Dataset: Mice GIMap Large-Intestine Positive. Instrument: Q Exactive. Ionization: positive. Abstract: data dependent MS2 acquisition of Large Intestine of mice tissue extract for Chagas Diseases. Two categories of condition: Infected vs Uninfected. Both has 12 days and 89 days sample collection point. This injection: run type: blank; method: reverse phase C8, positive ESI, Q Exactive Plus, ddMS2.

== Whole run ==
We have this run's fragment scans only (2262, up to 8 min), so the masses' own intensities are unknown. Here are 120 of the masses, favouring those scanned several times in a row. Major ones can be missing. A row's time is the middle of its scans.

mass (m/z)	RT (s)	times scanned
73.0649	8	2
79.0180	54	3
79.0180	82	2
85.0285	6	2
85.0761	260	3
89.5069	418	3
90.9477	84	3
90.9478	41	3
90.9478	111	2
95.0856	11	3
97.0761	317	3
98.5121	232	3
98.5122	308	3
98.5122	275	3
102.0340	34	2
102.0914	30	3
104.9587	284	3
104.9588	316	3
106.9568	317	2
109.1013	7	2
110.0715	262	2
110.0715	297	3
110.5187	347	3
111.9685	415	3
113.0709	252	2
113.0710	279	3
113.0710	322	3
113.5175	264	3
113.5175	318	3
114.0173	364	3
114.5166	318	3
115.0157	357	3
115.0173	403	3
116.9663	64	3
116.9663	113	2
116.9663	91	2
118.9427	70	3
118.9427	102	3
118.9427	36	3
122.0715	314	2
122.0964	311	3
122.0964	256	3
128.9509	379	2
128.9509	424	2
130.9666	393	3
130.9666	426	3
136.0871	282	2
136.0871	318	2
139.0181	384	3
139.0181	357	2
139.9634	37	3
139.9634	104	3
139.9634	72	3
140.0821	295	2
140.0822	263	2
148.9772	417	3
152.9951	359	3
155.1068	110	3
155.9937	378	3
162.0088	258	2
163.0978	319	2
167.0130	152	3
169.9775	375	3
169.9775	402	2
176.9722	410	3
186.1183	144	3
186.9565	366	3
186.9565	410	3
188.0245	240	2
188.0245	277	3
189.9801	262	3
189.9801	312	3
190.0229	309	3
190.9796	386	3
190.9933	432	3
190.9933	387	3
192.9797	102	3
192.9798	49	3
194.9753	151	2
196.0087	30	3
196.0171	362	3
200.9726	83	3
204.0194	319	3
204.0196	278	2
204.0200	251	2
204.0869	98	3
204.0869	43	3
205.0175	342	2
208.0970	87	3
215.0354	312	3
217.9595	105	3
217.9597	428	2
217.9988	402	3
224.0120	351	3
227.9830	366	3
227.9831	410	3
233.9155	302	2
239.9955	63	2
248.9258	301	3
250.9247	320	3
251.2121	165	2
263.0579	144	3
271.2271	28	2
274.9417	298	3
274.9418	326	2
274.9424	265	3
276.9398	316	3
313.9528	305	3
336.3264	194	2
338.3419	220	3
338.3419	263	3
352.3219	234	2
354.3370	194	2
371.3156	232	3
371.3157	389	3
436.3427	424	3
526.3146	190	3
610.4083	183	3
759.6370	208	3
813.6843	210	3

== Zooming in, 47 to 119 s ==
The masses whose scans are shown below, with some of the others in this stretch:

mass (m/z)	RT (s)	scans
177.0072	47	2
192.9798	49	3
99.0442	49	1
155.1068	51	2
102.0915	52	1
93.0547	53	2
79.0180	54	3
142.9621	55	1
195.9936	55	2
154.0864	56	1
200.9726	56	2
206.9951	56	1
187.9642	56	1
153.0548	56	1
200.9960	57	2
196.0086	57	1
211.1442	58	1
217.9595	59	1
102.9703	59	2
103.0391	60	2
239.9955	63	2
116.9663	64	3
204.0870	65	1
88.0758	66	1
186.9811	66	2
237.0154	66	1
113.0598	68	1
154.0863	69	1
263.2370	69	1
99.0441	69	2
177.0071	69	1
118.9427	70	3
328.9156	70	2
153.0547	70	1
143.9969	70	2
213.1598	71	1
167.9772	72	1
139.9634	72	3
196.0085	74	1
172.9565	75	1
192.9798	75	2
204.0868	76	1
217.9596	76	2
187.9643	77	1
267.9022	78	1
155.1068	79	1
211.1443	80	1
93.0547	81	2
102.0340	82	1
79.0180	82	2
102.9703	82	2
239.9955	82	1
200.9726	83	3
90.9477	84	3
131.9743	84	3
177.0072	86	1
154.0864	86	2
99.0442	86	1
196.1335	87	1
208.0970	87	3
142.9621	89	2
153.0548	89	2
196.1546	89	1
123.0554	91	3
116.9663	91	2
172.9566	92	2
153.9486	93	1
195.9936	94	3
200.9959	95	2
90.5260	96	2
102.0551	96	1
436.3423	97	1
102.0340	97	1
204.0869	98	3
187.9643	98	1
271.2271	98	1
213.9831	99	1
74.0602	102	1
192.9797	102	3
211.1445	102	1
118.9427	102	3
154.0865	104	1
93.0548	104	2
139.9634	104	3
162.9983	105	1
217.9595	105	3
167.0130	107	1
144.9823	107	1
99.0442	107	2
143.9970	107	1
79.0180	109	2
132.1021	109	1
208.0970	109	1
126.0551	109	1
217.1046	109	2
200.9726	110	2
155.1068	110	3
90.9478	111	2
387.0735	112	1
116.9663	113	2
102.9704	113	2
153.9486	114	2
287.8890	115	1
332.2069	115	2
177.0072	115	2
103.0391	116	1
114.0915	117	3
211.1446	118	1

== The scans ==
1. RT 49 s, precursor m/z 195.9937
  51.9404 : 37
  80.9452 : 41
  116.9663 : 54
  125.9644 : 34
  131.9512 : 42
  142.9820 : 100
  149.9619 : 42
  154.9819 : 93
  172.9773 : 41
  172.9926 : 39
Reads as inorganic or metal-containing ion.

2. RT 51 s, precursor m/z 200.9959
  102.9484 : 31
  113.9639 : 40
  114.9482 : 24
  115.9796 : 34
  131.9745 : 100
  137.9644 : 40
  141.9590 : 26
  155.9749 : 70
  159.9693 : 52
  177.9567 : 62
Reads as inorganic or metal-containing ion.

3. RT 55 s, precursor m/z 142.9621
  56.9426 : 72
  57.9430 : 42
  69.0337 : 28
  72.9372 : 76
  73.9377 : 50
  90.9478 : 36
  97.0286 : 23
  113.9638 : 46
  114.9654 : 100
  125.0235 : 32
Reads as inorganic or metal-containing ion.

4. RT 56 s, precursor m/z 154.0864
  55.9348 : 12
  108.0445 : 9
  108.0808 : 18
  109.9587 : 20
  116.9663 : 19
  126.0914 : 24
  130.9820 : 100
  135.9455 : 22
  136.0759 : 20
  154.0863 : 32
Ion formula C8H12NO2+; adduct and structure open. Some main peaks are unassigned, so the spectrum may be mixed.

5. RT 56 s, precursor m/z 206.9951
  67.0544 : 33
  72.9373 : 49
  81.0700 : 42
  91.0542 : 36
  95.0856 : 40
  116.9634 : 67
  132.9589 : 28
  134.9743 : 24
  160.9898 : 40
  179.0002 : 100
Ion formula probably C6H10Cl2NaO2+.

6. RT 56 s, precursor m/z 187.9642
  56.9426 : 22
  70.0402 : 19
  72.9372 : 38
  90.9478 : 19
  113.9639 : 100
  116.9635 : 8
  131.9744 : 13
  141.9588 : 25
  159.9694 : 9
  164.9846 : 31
Reads as inorganic or metal-containing ion.

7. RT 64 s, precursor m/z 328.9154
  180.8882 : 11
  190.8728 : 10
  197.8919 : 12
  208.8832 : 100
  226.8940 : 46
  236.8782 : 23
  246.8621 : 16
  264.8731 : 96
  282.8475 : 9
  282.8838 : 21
Reads as inorganic or metal-containing ion.

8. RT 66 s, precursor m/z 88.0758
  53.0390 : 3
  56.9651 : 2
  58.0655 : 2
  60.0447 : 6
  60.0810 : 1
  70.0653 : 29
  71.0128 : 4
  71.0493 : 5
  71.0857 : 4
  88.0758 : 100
Ion C4H10NO+, likely [M+H]+ of C4H9NO; structure open. This scan alone may not settle the call.
Structure candidates for C4H9NO [M+H]+, most likely first: 2-(1-Aziridinyl)ethanol, OCCN1CC1 (0.08); pyrrolidin-3-ol, OC1CCNC1 (0.04); none of these (0.88)
Peak assignments: m/z 53.0390 C4H5+ (loss of H2O + NH3); m/z 58.0655 C3H8N+ (loss of CH2O); m/z 60.0447 C2H6NO+ (loss of C2H4); m/z 60.0810 C3H10N+ (loss of CO); m/z 70.0653 C4H8N+ (loss of H2O); m/z 71.0493 C4H7O+ (loss of NH3); m/z 88.0758 C4H10NO+ (precursor)

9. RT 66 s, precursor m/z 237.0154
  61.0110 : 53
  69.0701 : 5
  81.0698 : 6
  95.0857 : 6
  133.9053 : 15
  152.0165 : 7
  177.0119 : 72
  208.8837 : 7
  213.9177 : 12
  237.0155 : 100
Ion C10H9N2OS2+, likely [M+H]+ of C10H8N2OS2; structure open.
Structure candidates for C10H8N2OS2 [M+H]+, most likely first: 2-(4,5-dihydro-1,3-thiazol-2-yl)-1,3-benzothiazol-6-ol, Oc1ccc2nc(C3=NCCS3)sc2c1 (0.52); 2-(4,5-dihydro-1,3-thiazol-2-yl)-1,2-benzothiazol-3-one, O=c1c2ccccc2sn1C1=NCCS1 (0.04); 2-(4,5-dihydro-1,3-thiazol-2-yl)-1,3-benzothiazol-4-ol, Oc1cccc2sc(C3=NCCS3)nc12 (0.04); none of these (0.40)
Peak assignments: m/z 61.0110 C2H5S+; m/z 152.0165 C7H6NOS+ (loss of C3H3NS); m/z 177.0119 C8H5N2OS+ (loss of C2H4S); m/z 237.0155 C10H9N2OS2+ (precursor)

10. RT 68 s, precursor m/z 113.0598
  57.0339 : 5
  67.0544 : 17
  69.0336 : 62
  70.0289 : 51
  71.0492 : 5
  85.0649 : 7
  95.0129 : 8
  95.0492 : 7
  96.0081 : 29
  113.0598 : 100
Ion formula C6H9O2+; adduct and structure open.
Peak assignments: m/z 57.0339 C3H5O+ (loss of C3H4O); m/z 67.0544 C5H7+ (loss of CH2O2); m/z 69.0336 C4H5O+ (loss of C2H4O); m/z 71.0492 C4H7O+ (loss of C2H2O); m/z 85.0649 C5H9O+ (loss of CO); m/z 95.0492 C6H7O+ (loss of H2O); m/z 113.0598 C6H9O2+ (precursor)

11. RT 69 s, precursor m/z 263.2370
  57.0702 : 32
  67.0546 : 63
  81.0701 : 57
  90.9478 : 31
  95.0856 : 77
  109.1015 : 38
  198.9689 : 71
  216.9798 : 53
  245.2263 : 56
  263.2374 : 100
Ion formula C18H31O+; adduct and structure open.
Peak assignments: m/z 57.0702 C4H9+; m/z 67.0546 C5H7+; m/z 81.0701 C6H9+; m/z 95.0856 C7H11+; m/z 109.1015 C8H13+; m/z 245.2263 C18H29+ (loss of H2O); m/z 263.2374 C18H31O+ (precursor)

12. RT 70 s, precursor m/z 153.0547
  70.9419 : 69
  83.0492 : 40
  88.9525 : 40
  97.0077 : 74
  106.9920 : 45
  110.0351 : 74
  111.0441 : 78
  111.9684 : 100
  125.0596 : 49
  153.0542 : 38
Ion formula C8H9O3+; adduct and structure open.

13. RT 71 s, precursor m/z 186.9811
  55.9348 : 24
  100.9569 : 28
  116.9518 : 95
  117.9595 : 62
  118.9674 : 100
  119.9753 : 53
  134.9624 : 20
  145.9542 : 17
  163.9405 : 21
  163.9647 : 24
Reads as inorganic or metal-containing ion.

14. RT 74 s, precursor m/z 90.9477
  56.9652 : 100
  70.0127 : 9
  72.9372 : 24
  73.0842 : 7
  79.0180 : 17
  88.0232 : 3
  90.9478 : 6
Precursor loses H2O to 72.9372. No formula scored well. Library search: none.

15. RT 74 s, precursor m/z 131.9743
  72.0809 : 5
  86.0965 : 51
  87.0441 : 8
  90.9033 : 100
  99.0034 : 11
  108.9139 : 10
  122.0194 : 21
No formula scored well. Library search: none.

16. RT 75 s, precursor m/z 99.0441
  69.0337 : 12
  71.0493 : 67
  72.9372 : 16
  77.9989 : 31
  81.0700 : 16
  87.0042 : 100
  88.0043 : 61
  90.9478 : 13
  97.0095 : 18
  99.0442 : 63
Ion formula probably C5H7O2+. Some main peaks are unassigned, so the spectrum may be mixed.

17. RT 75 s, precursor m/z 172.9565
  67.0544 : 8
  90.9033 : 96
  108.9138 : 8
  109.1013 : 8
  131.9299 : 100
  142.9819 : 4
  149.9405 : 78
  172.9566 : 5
Reads as inorganic or metal-containing ion.

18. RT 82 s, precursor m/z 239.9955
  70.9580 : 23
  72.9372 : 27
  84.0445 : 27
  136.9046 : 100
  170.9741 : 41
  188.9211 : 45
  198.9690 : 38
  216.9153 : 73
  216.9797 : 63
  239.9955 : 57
Reads as inorganic or metal-containing ion.

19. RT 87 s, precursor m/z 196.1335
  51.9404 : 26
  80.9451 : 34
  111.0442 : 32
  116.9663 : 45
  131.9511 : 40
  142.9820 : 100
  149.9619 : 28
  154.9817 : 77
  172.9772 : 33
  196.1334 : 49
Ion formula probably C11H18NO2+. Some main peaks are unassigned, so the spectrum may be mixed.

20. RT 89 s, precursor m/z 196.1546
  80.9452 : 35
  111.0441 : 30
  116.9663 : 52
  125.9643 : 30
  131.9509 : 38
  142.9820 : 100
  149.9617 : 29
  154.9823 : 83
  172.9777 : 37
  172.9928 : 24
No formula scored well. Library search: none.

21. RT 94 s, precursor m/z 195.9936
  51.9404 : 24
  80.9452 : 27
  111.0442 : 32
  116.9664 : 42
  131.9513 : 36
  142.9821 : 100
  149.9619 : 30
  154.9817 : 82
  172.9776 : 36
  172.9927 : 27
Reads as inorganic or metal-containing ion.

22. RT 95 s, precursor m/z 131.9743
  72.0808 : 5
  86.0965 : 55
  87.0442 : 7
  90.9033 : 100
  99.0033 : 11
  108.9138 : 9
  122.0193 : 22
No formula scored well. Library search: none.

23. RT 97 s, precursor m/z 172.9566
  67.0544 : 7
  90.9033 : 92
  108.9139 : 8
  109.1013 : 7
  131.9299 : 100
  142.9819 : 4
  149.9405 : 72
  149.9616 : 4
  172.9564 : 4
Reads as inorganic or metal-containing ion.

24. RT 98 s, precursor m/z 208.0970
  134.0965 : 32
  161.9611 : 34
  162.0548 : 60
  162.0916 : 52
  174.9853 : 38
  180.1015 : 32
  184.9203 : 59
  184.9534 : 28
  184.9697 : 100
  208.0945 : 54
Precursor loses CO to 180.1015, CH2O2 to 162.0916, C2H6O to 162.0548, C2H2O3 to 134.0965. Fragments with one fitting formula: 134.0965 C9H12N+. No formula scored well. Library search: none.

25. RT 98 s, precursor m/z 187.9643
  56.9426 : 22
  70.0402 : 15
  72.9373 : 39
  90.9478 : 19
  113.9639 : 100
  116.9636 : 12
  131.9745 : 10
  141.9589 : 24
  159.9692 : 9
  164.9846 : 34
Reads as inorganic or metal-containing ion.

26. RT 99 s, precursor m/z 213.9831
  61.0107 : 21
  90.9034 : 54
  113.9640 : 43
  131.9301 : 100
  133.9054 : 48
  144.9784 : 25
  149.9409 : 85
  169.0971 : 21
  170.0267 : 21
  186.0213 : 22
Reads as inorganic or metal-containing ion. This scan alone may not settle the call.

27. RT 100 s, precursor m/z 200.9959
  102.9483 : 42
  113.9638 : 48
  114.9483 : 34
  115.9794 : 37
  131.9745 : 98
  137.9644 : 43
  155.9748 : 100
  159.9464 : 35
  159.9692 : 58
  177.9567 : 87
Reads as inorganic or metal-containing ion.

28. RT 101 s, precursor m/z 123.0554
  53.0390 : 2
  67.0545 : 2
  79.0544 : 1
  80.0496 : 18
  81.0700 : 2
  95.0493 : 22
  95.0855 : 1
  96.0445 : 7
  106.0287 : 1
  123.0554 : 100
Ion formula C6H7N2O+; adduct and structure open. Likely class: Pyridines and derivatives.
Peak assignments: m/z 53.0390 C4H5+ (loss of C2H2N2O); m/z 67.0545 C5H7+ (loss of CN2O); m/z 80.0496 C5H6N+ (loss of HNCO); m/z 96.0445 C5H6NO+ (loss of HCN); m/z 106.0287 C6H4NO+ (loss of NH3); m/z 123.0554 C6H7N2O+ (precursor)

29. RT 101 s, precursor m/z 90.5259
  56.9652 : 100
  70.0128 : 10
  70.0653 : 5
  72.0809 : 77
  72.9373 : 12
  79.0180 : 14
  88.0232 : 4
No formula scored well. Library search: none.

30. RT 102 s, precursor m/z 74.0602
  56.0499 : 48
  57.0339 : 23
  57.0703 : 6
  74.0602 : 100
[M+H]+ of C3H7NO; best candidate, uncertain: Aminoacetone, CC(=O)CN.
Structure candidates for C3H7NO [M+H]+, most likely first: Aminoacetone, CC(=O)CN (0.52); none of these (0.48)
Peak assignments: m/z 56.0499 C3H6N+ (loss of H2O); m/z 57.0339 C3H5O+ (loss of NH3); m/z 74.0602 C3H8NO+ (precursor)

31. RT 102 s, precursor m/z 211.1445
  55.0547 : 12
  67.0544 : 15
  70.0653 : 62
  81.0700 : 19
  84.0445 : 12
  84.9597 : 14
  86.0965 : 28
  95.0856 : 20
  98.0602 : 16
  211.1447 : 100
Ion C11H19N2O2+, likely [M+H]+ of C11H18N2O2; structure open.
Structure candidates for C11H18N2O2 [M+H]+, most likely first: Cyclo(proline-leucine), CC(C)CC1NC(=O)C2CCCN2C1=O (0.48); none of these (0.52)
Peak assignments: m/z 55.0547 C4H7+; m/z 67.0544 C5H7+; m/z 70.0653 C4H8N+; m/z 81.0700 C6H9+; m/z 84.0445 C4H6NO+; m/z 86.0965 C5H12N+; m/z 95.0856 C7H11+; m/z 98.0602 C5H8NO+; m/z 211.1447 C11H19N2O2+ (precursor)

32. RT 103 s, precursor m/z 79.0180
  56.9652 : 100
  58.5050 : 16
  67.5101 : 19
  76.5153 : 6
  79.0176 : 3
Ion formula probably C5H3O+. May be an in-source fragment. Some main peaks are unassigned, so the spectrum may be mixed.

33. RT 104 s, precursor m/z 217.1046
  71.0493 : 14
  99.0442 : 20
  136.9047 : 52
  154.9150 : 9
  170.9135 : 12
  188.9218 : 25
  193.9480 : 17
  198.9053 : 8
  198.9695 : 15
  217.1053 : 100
Ion formula probably C8H18NaO5+. This scan alone may not settle the call.

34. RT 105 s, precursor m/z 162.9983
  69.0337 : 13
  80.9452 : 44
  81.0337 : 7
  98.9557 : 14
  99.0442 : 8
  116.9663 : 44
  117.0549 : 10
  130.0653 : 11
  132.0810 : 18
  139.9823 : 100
Reads as inorganic or metal-containing ion. This scan alone may not settle the call.

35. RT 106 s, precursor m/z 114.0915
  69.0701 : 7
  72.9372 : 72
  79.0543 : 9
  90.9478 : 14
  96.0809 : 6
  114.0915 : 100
Ion formula probably C6H12NO+.

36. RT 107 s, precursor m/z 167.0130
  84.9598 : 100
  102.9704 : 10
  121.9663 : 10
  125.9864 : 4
Reads as inorganic or metal-containing ion.

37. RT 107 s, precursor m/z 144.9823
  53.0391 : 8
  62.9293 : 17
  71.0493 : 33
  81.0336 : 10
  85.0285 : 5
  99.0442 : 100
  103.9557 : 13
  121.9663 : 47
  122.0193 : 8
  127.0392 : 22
No formula scored well. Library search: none.

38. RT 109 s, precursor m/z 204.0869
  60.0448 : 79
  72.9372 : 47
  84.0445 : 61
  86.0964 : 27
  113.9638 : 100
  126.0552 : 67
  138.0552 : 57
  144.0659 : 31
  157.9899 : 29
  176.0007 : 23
Ion formula C8H14NO5+; adduct and structure open.
Peak assignments: m/z 60.0448 C2H6NO+; m/z 84.0445 C4H6NO+; m/z 86.0964 C5H12N+; m/z 126.0552 C6H8NO2+ (loss of C2H6O3); m/z 138.0552 C7H8NO2+; m/z 144.0659 C6H10NO3+ (loss of C2H4O2)

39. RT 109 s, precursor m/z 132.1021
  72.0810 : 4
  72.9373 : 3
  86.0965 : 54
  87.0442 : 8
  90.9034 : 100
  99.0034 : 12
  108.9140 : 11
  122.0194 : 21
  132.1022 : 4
Ion C6H14NO2+, likely [M+H]+ of C6H13NO2; structure open. Some main peaks are unassigned, so the spectrum may be mixed.

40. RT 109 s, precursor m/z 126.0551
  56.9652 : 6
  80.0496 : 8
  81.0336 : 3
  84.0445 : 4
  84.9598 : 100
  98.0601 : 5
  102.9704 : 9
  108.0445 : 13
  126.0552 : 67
Ion formula C6H8NO2+; adduct and structure open. May be an in-source fragment. Some main peaks are unassigned, so the spectrum may be mixed.

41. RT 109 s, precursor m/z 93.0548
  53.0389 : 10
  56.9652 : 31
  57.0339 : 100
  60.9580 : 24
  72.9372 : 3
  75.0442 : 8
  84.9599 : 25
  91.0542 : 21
[M+H]+ of C3H8O3; best candidate, uncertain: Glycerol, OCC(O)CO.

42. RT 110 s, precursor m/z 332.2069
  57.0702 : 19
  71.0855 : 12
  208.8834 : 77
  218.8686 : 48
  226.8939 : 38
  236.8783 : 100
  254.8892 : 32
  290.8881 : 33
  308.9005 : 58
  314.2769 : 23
Ion formula probably C16H30NO6+. This scan alone may not settle the call. Some main peaks are unassigned, so the spectrum may be mixed.

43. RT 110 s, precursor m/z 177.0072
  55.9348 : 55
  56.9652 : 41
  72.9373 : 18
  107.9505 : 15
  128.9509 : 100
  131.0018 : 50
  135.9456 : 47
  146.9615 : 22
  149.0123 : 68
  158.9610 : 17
Reads as inorganic or metal-containing ion.

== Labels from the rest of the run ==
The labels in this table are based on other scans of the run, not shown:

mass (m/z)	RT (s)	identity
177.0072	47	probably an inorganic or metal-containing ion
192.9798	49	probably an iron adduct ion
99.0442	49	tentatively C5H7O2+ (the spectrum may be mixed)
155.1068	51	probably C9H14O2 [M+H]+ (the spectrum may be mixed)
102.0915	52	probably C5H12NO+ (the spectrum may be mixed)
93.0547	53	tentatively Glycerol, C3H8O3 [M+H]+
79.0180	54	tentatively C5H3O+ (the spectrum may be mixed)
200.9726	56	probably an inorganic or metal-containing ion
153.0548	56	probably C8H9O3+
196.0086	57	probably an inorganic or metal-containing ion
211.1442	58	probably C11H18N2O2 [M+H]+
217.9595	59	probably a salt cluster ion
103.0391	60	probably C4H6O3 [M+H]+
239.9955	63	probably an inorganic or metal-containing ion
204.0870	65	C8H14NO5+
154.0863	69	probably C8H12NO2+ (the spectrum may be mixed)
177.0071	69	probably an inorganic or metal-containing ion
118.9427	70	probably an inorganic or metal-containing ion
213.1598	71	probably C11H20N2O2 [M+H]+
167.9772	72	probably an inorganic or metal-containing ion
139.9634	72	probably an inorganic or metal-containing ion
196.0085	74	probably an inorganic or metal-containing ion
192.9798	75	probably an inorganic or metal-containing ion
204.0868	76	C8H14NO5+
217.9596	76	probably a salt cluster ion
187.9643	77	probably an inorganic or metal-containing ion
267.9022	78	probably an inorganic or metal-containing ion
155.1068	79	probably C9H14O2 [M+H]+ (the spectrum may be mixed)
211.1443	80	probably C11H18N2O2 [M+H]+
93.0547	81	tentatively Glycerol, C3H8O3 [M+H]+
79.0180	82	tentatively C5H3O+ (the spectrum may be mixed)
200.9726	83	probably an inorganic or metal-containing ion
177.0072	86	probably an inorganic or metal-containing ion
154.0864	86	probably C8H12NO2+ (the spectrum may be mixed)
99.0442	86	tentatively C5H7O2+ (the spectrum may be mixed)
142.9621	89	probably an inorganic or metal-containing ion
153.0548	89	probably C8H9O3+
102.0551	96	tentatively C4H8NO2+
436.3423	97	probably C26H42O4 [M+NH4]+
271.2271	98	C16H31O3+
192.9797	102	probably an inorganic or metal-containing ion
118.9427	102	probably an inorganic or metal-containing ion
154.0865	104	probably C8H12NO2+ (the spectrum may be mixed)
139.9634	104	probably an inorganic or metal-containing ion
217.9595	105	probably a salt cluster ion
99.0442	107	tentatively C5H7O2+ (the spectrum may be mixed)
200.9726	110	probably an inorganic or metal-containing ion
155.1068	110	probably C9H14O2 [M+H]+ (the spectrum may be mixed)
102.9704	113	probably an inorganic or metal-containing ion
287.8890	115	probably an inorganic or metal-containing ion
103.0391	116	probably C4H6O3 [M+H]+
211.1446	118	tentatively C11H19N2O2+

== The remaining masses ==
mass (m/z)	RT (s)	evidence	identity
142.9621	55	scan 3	probably an inorganic or metal-containing ion
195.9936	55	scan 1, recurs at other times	probably an inorganic or metal-containing ion (perhaps background, or a peak's tail)
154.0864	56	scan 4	probably C8H12NO2+ (the spectrum may be mixed)
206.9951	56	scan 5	tentatively C6H10Cl2NaO2+
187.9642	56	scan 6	probably an inorganic or metal-containing ion
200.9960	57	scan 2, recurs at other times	probably an inorganic or metal-containing ion (perhaps background, or a peak's tail)
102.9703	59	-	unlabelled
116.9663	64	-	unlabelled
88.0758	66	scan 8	probably C4H9NO [M+H]+
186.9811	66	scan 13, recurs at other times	probably an inorganic or metal-containing ion (perhaps background, or a peak's tail)
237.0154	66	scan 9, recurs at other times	probably C10H8N2OS2 [M+H]+ (perhaps background, or a peak's tail)
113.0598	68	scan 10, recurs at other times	C6H9O2+ (perhaps background, or a peak's tail)
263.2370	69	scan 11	C18H31O+
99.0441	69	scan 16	tentatively C5H7O2+ (the spectrum may be mixed)
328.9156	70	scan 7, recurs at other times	probably an inorganic or metal-containing ion (perhaps background, or a peak's tail)
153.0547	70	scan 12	probably C8H9O3+
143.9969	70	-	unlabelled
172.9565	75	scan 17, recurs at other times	probably an inorganic or metal-containing ion (perhaps background, or a peak's tail)
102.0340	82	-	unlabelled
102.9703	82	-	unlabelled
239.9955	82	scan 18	probably an inorganic or metal-containing ion
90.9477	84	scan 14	unlabelled
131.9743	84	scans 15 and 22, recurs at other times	unlabelled (perhaps background, or a peak's tail)
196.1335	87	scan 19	tentatively C11H18NO2+ (the spectrum may be mixed)
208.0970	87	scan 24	unlabelled
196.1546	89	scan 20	unlabelled
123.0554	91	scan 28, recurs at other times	C6H7N2O+ (perhaps background, or a peak's tail)
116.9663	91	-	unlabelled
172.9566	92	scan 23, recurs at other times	probably an inorganic or metal-containing ion (perhaps background, or a peak's tail)
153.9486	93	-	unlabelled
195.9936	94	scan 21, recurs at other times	probably an inorganic or metal-containing ion (perhaps background, or a peak's tail)
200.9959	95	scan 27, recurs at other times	probably an inorganic or metal-containing ion (perhaps background, or a peak's tail)
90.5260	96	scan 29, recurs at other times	unlabelled (perhaps background, or a peak's tail)
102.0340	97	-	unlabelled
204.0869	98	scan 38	C8H14NO5+
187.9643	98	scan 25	probably an inorganic or metal-containing ion
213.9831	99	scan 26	probably an inorganic or metal-containing ion
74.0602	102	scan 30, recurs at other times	tentatively Aminoacetone, C3H7NO [M+H]+ (perhaps background, or a peak's tail)
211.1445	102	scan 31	probably C11H18N2O2 [M+H]+
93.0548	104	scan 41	tentatively Glycerol, C3H8O3 [M+H]+
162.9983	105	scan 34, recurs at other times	probably an inorganic or metal-containing ion (perhaps background, or a peak's tail)
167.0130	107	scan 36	probably an inorganic or metal-containing ion
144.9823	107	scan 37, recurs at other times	unlabelled (perhaps background, or a peak's tail)
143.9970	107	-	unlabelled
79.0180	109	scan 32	tentatively C5H3O+ (the spectrum may be mixed)
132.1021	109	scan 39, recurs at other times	probably C6H13NO2 [M+H]+ (the spectrum may be mixed) (perhaps background, or a peak's tail)
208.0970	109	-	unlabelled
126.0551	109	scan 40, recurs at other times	probably C6H8NO2+ (the spectrum may be mixed) (perhaps background, or a peak's tail)
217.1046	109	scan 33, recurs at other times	tentatively C8H18NaO5+ (perhaps background, or a peak's tail)
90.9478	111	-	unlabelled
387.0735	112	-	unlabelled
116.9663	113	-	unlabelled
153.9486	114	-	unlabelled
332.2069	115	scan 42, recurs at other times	tentatively C16H30NO6+ (the spectrum may be mixed) (perhaps background, or a peak's tail)
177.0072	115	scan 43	probably an inorganic or metal-containing ion
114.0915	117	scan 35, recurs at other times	tentatively C6H12NO+ (perhaps background, or a peak's tail)